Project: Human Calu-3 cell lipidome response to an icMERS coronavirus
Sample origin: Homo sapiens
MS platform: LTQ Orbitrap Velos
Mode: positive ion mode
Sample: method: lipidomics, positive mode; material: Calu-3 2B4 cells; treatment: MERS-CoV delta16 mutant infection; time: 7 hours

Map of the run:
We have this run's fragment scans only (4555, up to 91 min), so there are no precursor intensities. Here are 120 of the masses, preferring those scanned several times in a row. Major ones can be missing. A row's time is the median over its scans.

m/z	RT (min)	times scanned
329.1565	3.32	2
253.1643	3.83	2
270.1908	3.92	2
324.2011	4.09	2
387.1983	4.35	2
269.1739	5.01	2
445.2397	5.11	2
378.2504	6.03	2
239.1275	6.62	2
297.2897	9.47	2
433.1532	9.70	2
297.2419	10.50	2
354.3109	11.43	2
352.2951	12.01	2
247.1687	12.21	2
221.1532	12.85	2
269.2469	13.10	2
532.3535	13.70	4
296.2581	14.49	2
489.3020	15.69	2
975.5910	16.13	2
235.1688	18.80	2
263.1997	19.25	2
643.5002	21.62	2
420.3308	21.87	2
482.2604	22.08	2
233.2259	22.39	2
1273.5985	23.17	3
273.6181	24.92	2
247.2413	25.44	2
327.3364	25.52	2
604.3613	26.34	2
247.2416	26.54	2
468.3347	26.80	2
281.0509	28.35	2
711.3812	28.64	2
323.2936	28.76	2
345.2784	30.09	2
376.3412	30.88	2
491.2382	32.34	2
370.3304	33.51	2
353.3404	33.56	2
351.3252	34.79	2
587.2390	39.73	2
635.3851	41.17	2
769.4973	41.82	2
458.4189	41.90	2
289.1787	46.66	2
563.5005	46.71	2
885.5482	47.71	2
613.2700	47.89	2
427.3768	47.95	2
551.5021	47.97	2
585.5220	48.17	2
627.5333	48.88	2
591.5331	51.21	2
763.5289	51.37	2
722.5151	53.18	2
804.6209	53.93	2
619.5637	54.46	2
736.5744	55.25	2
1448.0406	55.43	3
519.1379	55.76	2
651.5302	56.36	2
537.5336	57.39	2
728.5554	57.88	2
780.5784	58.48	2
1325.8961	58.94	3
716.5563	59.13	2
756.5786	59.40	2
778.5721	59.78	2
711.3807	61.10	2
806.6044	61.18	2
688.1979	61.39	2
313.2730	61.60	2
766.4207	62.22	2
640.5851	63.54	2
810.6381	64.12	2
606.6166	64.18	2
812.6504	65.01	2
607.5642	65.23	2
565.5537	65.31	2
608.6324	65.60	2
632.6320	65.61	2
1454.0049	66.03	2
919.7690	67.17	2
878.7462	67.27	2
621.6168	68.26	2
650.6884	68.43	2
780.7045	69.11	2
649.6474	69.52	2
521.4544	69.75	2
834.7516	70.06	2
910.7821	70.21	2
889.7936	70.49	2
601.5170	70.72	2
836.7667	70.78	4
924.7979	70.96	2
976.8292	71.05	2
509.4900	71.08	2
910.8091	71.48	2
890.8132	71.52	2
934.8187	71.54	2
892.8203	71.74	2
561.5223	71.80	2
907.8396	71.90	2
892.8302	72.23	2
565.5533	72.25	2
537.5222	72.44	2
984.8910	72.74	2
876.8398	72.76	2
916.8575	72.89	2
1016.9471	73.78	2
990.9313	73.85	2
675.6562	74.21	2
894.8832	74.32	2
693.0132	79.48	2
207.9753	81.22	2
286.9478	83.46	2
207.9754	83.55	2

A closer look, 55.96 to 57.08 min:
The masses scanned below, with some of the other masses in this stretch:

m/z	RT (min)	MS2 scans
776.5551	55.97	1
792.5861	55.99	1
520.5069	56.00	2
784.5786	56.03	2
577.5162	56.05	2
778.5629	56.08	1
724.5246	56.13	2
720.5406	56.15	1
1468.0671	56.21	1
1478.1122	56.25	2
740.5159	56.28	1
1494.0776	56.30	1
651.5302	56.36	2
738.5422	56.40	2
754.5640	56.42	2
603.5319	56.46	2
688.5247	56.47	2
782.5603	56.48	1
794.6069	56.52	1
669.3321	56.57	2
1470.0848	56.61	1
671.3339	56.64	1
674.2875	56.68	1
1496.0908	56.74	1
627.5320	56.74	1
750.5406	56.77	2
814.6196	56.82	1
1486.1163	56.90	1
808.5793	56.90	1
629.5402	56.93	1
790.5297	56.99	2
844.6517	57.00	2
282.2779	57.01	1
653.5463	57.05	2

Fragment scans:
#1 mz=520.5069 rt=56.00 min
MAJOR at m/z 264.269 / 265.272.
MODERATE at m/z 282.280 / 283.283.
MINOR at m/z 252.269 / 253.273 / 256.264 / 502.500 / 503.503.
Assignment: Fragments are those of a ceramide. Mass fits Cer 18:1;O2/16:0, C34H67NO3, as [M+H-H2O]+.
Assigned peaks:
282.280 C18H36NO+
264.269 C18H34N+
252.269 C17H34N+

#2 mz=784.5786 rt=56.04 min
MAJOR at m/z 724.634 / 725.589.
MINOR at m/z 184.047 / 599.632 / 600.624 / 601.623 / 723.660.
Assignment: Best ion formula, uncertain: C44H83NO8P+. This scan alone may not settle the call. Much of the strong signal is not assigned to this ion.

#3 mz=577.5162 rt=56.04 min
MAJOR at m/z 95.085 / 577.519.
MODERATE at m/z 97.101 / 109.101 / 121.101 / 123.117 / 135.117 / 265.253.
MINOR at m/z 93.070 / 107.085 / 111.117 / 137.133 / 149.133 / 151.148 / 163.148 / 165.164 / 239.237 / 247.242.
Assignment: The ion is C37H69O4+. Likely class: Glycerolipids.
Assigned peaks:
577.519 precursor
265.253 C18H33O+
247.242 C18H31+
239.237 C16H31O+
165.164 C12H21+
163.148 C12H19+
151.148 C11H19+
149.133 C11H17+
137.133 C10H17+
135.117 C10H15+
123.117 C9H15+
121.101 C9H13+
111.117 C8H15+
109.101 C8H13+
107.085 C8H11+
97.101 C7H13+
95.085 C7H11+
93.070 C7H9+

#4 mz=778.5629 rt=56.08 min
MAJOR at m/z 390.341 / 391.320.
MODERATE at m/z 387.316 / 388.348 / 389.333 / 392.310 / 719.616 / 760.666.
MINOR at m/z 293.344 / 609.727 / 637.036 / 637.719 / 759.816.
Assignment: Best ion formula, uncertain: C45H79NO7P+. The selected precursor is its M+2 isotope peak.

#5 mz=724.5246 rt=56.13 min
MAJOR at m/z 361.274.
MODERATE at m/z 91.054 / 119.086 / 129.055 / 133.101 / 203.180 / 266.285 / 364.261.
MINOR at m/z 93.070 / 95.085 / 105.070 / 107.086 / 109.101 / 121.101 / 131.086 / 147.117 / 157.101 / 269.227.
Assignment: The ion is C41H75NO7P+. Likely class: Glycerophospholipids.
Assigned peaks:
364.261 C18H39NO4P+
361.274 C23H37O3+
269.227 C20H29+
266.285 C18H36N+
203.180 C15H23+
157.101 C12H13+
147.117 C11H15+
133.101 C10H13+
131.086 C10H11+
129.055 C6H9O3+
121.101 C9H13+
119.086 C9H11+
109.101 C8H13+
107.086 C8H11+
105.070 C8H9+
95.085 C7H11+
93.070 C7H9+
91.054 C7H7+

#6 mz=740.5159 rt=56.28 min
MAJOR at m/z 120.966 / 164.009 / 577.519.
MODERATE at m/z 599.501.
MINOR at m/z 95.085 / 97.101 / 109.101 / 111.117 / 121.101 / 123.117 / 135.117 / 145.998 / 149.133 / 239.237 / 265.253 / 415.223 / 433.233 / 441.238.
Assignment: The ion is C39H76NNaO8P+. Likely class: Glycerophospholipids.
Assigned peaks:
599.501 C37H68NaO4+
441.238 C21H39NaO6P+
433.233 C19H39NaO7P+
415.223 C19H37NaO6P+
265.253 C18H33O+
239.237 C16H31O+
164.009 C2H8NNaO4P+
145.998 C2H6NNaO3P+
135.117 C10H15+
123.117 C9H15+
121.101 C9H13+
109.101 C8H13+
97.101 C7H13+
95.085 C7H11+

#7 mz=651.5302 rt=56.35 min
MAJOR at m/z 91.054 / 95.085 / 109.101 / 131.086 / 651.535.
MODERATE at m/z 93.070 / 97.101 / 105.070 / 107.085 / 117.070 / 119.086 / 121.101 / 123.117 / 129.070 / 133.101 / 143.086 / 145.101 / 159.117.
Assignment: Likely formula C43H72O5 ([M+H-H2O]+, ion C43H71O4+).
Assigned peaks:
651.535 precursor
159.117 C12H15+
145.101 C11H13+
143.086 C11H11+
133.101 C10H13+
131.086 C10H11+
129.070 C10H9+
123.117 C9H15+
121.101 C9H13+
119.086 C9H11+
117.070 C9H9+
109.101 C8H13+
107.085 C8H11+
105.070 C8H9+
97.101 C7H13+
95.085 C7H11+
93.070 C7H9+
91.054 C7H7+

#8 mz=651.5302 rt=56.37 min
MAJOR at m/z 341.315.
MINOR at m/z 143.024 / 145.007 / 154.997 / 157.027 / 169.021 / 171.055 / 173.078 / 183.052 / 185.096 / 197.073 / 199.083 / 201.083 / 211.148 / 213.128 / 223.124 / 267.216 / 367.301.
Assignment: The ion is C43H71O4+. This scan alone may not settle the call. Much of the strong signal is not assigned to this ion.

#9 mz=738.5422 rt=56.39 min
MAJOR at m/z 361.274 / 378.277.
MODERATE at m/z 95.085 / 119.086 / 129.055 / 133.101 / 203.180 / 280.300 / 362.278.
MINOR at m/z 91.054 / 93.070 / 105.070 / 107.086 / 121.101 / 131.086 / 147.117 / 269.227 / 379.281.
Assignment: The ion is C42H77NO7P+. Likely class: Glycerophospholipids.
Assigned peaks:
378.277 C19H41NO4P+
361.274 C23H37O3+
280.300 C19H38N+
269.227 C20H29+
203.180 C15H23+
147.117 C11H15+
133.101 C10H13+
131.086 C10H11+
129.055 C6H9O3+
121.101 C9H13+
119.086 C9H11+
107.086 C8H11+
105.070 C8H9+
95.085 C7H11+
93.070 C7H9+
91.054 C7H7+

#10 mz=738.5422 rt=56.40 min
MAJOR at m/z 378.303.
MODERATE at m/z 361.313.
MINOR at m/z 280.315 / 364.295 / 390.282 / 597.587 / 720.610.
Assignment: The ion is C42H77NO7P+. This scan alone may not settle the call.

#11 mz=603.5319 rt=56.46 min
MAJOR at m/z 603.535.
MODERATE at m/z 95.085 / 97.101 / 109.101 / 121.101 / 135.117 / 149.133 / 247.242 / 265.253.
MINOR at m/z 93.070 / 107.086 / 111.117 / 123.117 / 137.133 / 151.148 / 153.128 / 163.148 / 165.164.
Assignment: Likely formula C39H72O5 ([M+H-H2O]+, ion C39H71O4+).
Assigned peaks:
603.535 precursor
265.253 C18H33O+
247.242 C18H31+
165.164 C12H21+
163.148 C12H19+
153.128 C10H17O+
151.148 C11H19+
149.133 C11H17+
137.133 C10H17+
135.117 C10H15+
123.117 C9H15+
121.101 C9H13+
111.117 C8H15+
109.101 C8H13+
107.086 C8H11+
97.101 C7H13+
95.085 C7H11+
93.070 C7H9+

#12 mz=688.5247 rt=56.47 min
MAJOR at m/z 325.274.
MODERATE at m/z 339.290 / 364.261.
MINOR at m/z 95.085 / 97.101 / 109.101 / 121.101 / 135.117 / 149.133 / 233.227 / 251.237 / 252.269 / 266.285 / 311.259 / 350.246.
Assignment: Likely formula C38H74NO7P ([M+H]+, ion C38H75NO7P+).
Assigned peaks:
364.261 C18H39NO4P+
350.246 C17H37NO4P+
339.290 C21H39O3+
325.274 C20H37O3+
311.259 C19H35O3+
266.285 C18H36N+

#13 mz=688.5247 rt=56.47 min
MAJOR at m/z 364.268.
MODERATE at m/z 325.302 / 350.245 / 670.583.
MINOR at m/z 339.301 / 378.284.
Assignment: The ion is C38H75NO7P+. This scan alone may not settle the call.

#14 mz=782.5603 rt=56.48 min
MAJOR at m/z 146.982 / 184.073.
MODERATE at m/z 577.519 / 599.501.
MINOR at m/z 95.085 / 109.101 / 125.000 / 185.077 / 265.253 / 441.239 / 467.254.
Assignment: The ion is C42H82NNaO8P+. Likely class: Glycerophospholipids.
Assigned peaks:
467.254 C23H41NaO6P+
146.982 C2H5NaO4P+
95.085 C7H11+

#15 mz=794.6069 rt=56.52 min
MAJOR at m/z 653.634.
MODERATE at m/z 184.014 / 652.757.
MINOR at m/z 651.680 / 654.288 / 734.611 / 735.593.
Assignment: Best ion formula, uncertain: C46H85NO7P+. This scan alone may not settle the call.

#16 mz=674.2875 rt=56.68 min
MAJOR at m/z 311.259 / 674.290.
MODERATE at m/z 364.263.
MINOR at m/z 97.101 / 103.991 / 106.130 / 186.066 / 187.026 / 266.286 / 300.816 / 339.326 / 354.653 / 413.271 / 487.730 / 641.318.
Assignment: Low-mass fragments fit 97.101 C7H13+. Candidate ion formulas, none certain: C37H44N3O7S+, score 0.10. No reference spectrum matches.

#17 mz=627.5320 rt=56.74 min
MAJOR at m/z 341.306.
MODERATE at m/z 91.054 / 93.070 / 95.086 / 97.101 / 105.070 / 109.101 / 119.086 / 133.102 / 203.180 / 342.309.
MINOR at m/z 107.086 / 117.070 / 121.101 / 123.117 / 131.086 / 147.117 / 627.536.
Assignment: Likely formula C41H72O5 ([M+H-H2O]+, ion C41H71O4+). Likely class: Glycerolipids.
Assigned peaks:
627.536 precursor
341.306 C21H41O3+
203.180 C15H23+
147.117 C11H15+
133.102 C10H13+
131.086 C10H11+
123.117 C9H15+
121.101 C9H13+
119.086 C9H11+
117.070 C9H9+
109.101 C8H13+
107.086 C8H11+
105.070 C8H9+
97.101 C7H13+
95.086 C7H11+
93.070 C7H9+
91.054 C7H7+

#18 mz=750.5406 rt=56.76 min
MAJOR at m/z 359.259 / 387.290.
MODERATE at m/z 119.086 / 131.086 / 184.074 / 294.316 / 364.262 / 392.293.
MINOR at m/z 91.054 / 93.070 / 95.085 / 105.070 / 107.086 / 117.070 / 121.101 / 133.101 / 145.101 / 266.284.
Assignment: The ion is C43H77NO7P+. Likely class: Glycerophospholipids.
Assigned peaks:
392.293 C20H43NO4P+
387.290 C25H39O3+
364.262 C18H39NO4P+
359.259 C23H35O3+
294.316 C20H40N+
266.284 C18H36N+
184.074 C5H15NO4P+
145.101 C11H13+
133.101 C10H13+
131.086 C10H11+
121.101 C9H13+
119.086 C9H11+
117.070 C9H9+
107.086 C8H11+
105.070 C8H9+
95.085 C7H11+
93.070 C7H9+
91.054 C7H7+

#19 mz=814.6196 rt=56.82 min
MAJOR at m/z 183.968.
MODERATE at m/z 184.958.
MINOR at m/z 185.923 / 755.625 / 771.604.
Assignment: Best ion formula, uncertain: C46H87NO8P+. The selected precursor is its M+2 isotope peak.

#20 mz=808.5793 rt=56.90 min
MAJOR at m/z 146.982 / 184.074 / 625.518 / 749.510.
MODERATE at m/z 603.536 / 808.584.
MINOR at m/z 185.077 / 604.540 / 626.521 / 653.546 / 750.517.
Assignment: Best ion formula, uncertain: C44H84NNaO8P+. Likely class: Glycerophospholipids. This scan alone may not settle the call.
Assigned peaks:
808.584 precursor
749.510 C41H75NaO8P+ (loss of C3H9N)
603.536 C39H71O4+
146.982 C2H5NaO4P+

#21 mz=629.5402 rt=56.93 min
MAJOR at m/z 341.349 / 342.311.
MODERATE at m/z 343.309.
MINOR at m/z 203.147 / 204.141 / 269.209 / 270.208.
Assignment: Best ion formula, uncertain: C41H71O4+. The selected precursor is its M+2 isotope peak.

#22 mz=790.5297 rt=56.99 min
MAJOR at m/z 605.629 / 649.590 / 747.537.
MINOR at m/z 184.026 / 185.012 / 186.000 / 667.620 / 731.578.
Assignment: Best ion formula, uncertain: C43H78NNaO8P+. This scan alone may not settle the call. Much of the strong signal is not assigned to this ion.

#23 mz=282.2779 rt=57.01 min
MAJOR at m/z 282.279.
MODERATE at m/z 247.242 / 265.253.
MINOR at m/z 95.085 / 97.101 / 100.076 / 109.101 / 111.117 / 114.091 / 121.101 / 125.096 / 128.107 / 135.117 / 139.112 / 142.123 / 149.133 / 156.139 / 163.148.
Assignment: A weak lead: FA 18:1 amide, C18H35NO, [M+H]+.
Assigned peaks:
282.279 precursor
265.253 C18H33O+ (loss of NH3)
247.242 C18H31+ (loss of H2O + NH3)
156.139 C9H18NO+
149.133 C11H17+
142.123 C8H16NO+
139.112 C9H15O+
135.117 C10H15+
128.107 C7H14NO+
125.096 C8H13O+
121.101 C9H13+
114.091 C6H12NO+
111.117 C8H15+
109.101 C8H13+
100.076 C5H10NO+
97.101 C7H13+
95.085 C7H11+

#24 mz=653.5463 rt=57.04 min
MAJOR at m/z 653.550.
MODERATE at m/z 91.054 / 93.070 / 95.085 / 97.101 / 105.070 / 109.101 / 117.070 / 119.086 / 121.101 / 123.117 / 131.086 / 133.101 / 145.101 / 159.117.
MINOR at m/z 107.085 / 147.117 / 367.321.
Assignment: The ion is C43H73O4+. Likely class: Glycerolipids.
Assigned peaks:
653.550 precursor
367.321 C23H43O3+
159.117 C12H15+
147.117 C11H15+
145.101 C11H13+
133.101 C10H13+
131.086 C10H11+
123.117 C9H15+
121.101 C9H13+
119.086 C9H11+
117.070 C9H9+
109.101 C8H13+
107.085 C8H11+
105.070 C8H9+
97.101 C7H13+
95.085 C7H11+
93.070 C7H9+
91.054 C7H7+

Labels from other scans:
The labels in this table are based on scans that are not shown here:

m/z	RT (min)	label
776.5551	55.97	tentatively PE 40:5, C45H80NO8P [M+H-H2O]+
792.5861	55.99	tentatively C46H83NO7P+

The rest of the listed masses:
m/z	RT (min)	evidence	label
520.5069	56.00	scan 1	Cer 18:1;O2/16:0, C34H67NO3 [M+H-H2O]+
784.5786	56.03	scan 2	tentatively C44H83NO8P+ (the spectrum may be mixed)
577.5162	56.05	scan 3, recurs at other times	C37H69O4+ (perhaps background, or a peak's tail)
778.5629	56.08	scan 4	perhaps an isotope peak of C45H79NO7P+
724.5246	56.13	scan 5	C41H75NO7P+
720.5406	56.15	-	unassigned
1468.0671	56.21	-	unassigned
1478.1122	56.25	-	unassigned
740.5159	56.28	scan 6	C39H76NNaO8P+
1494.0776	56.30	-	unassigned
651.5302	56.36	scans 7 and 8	probably C43H72O5 [M+H-H2O]+
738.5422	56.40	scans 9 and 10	C42H77NO7P+
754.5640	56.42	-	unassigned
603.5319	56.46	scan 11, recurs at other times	probably C39H72O5 [M+H-H2O]+ (perhaps background, or a peak's tail)
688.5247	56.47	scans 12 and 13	probably C38H74NO7P [M+H]+
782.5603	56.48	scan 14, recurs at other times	C42H82NNaO8P+ (perhaps background, or a peak's tail)
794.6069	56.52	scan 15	tentatively C46H85NO7P+
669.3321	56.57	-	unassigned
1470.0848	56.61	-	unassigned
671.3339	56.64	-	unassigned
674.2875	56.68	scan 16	unassigned
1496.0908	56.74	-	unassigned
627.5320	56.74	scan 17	probably C41H72O5 [M+H-H2O]+
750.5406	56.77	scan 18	C43H77NO7P+
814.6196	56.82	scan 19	perhaps an isotope peak of C46H87NO8P+
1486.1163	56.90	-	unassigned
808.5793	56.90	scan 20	tentatively C44H84NNaO8P+
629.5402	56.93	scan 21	perhaps an isotope peak of C41H71O4+
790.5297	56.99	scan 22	tentatively C43H78NNaO8P+ (the spectrum may be mixed)
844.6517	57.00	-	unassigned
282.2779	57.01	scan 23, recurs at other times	tentatively FA 18:1 amide, C18H35NO [M+H]+, usually a lab contaminant (perhaps background, or a peak's tail)
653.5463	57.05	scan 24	C43H73O4+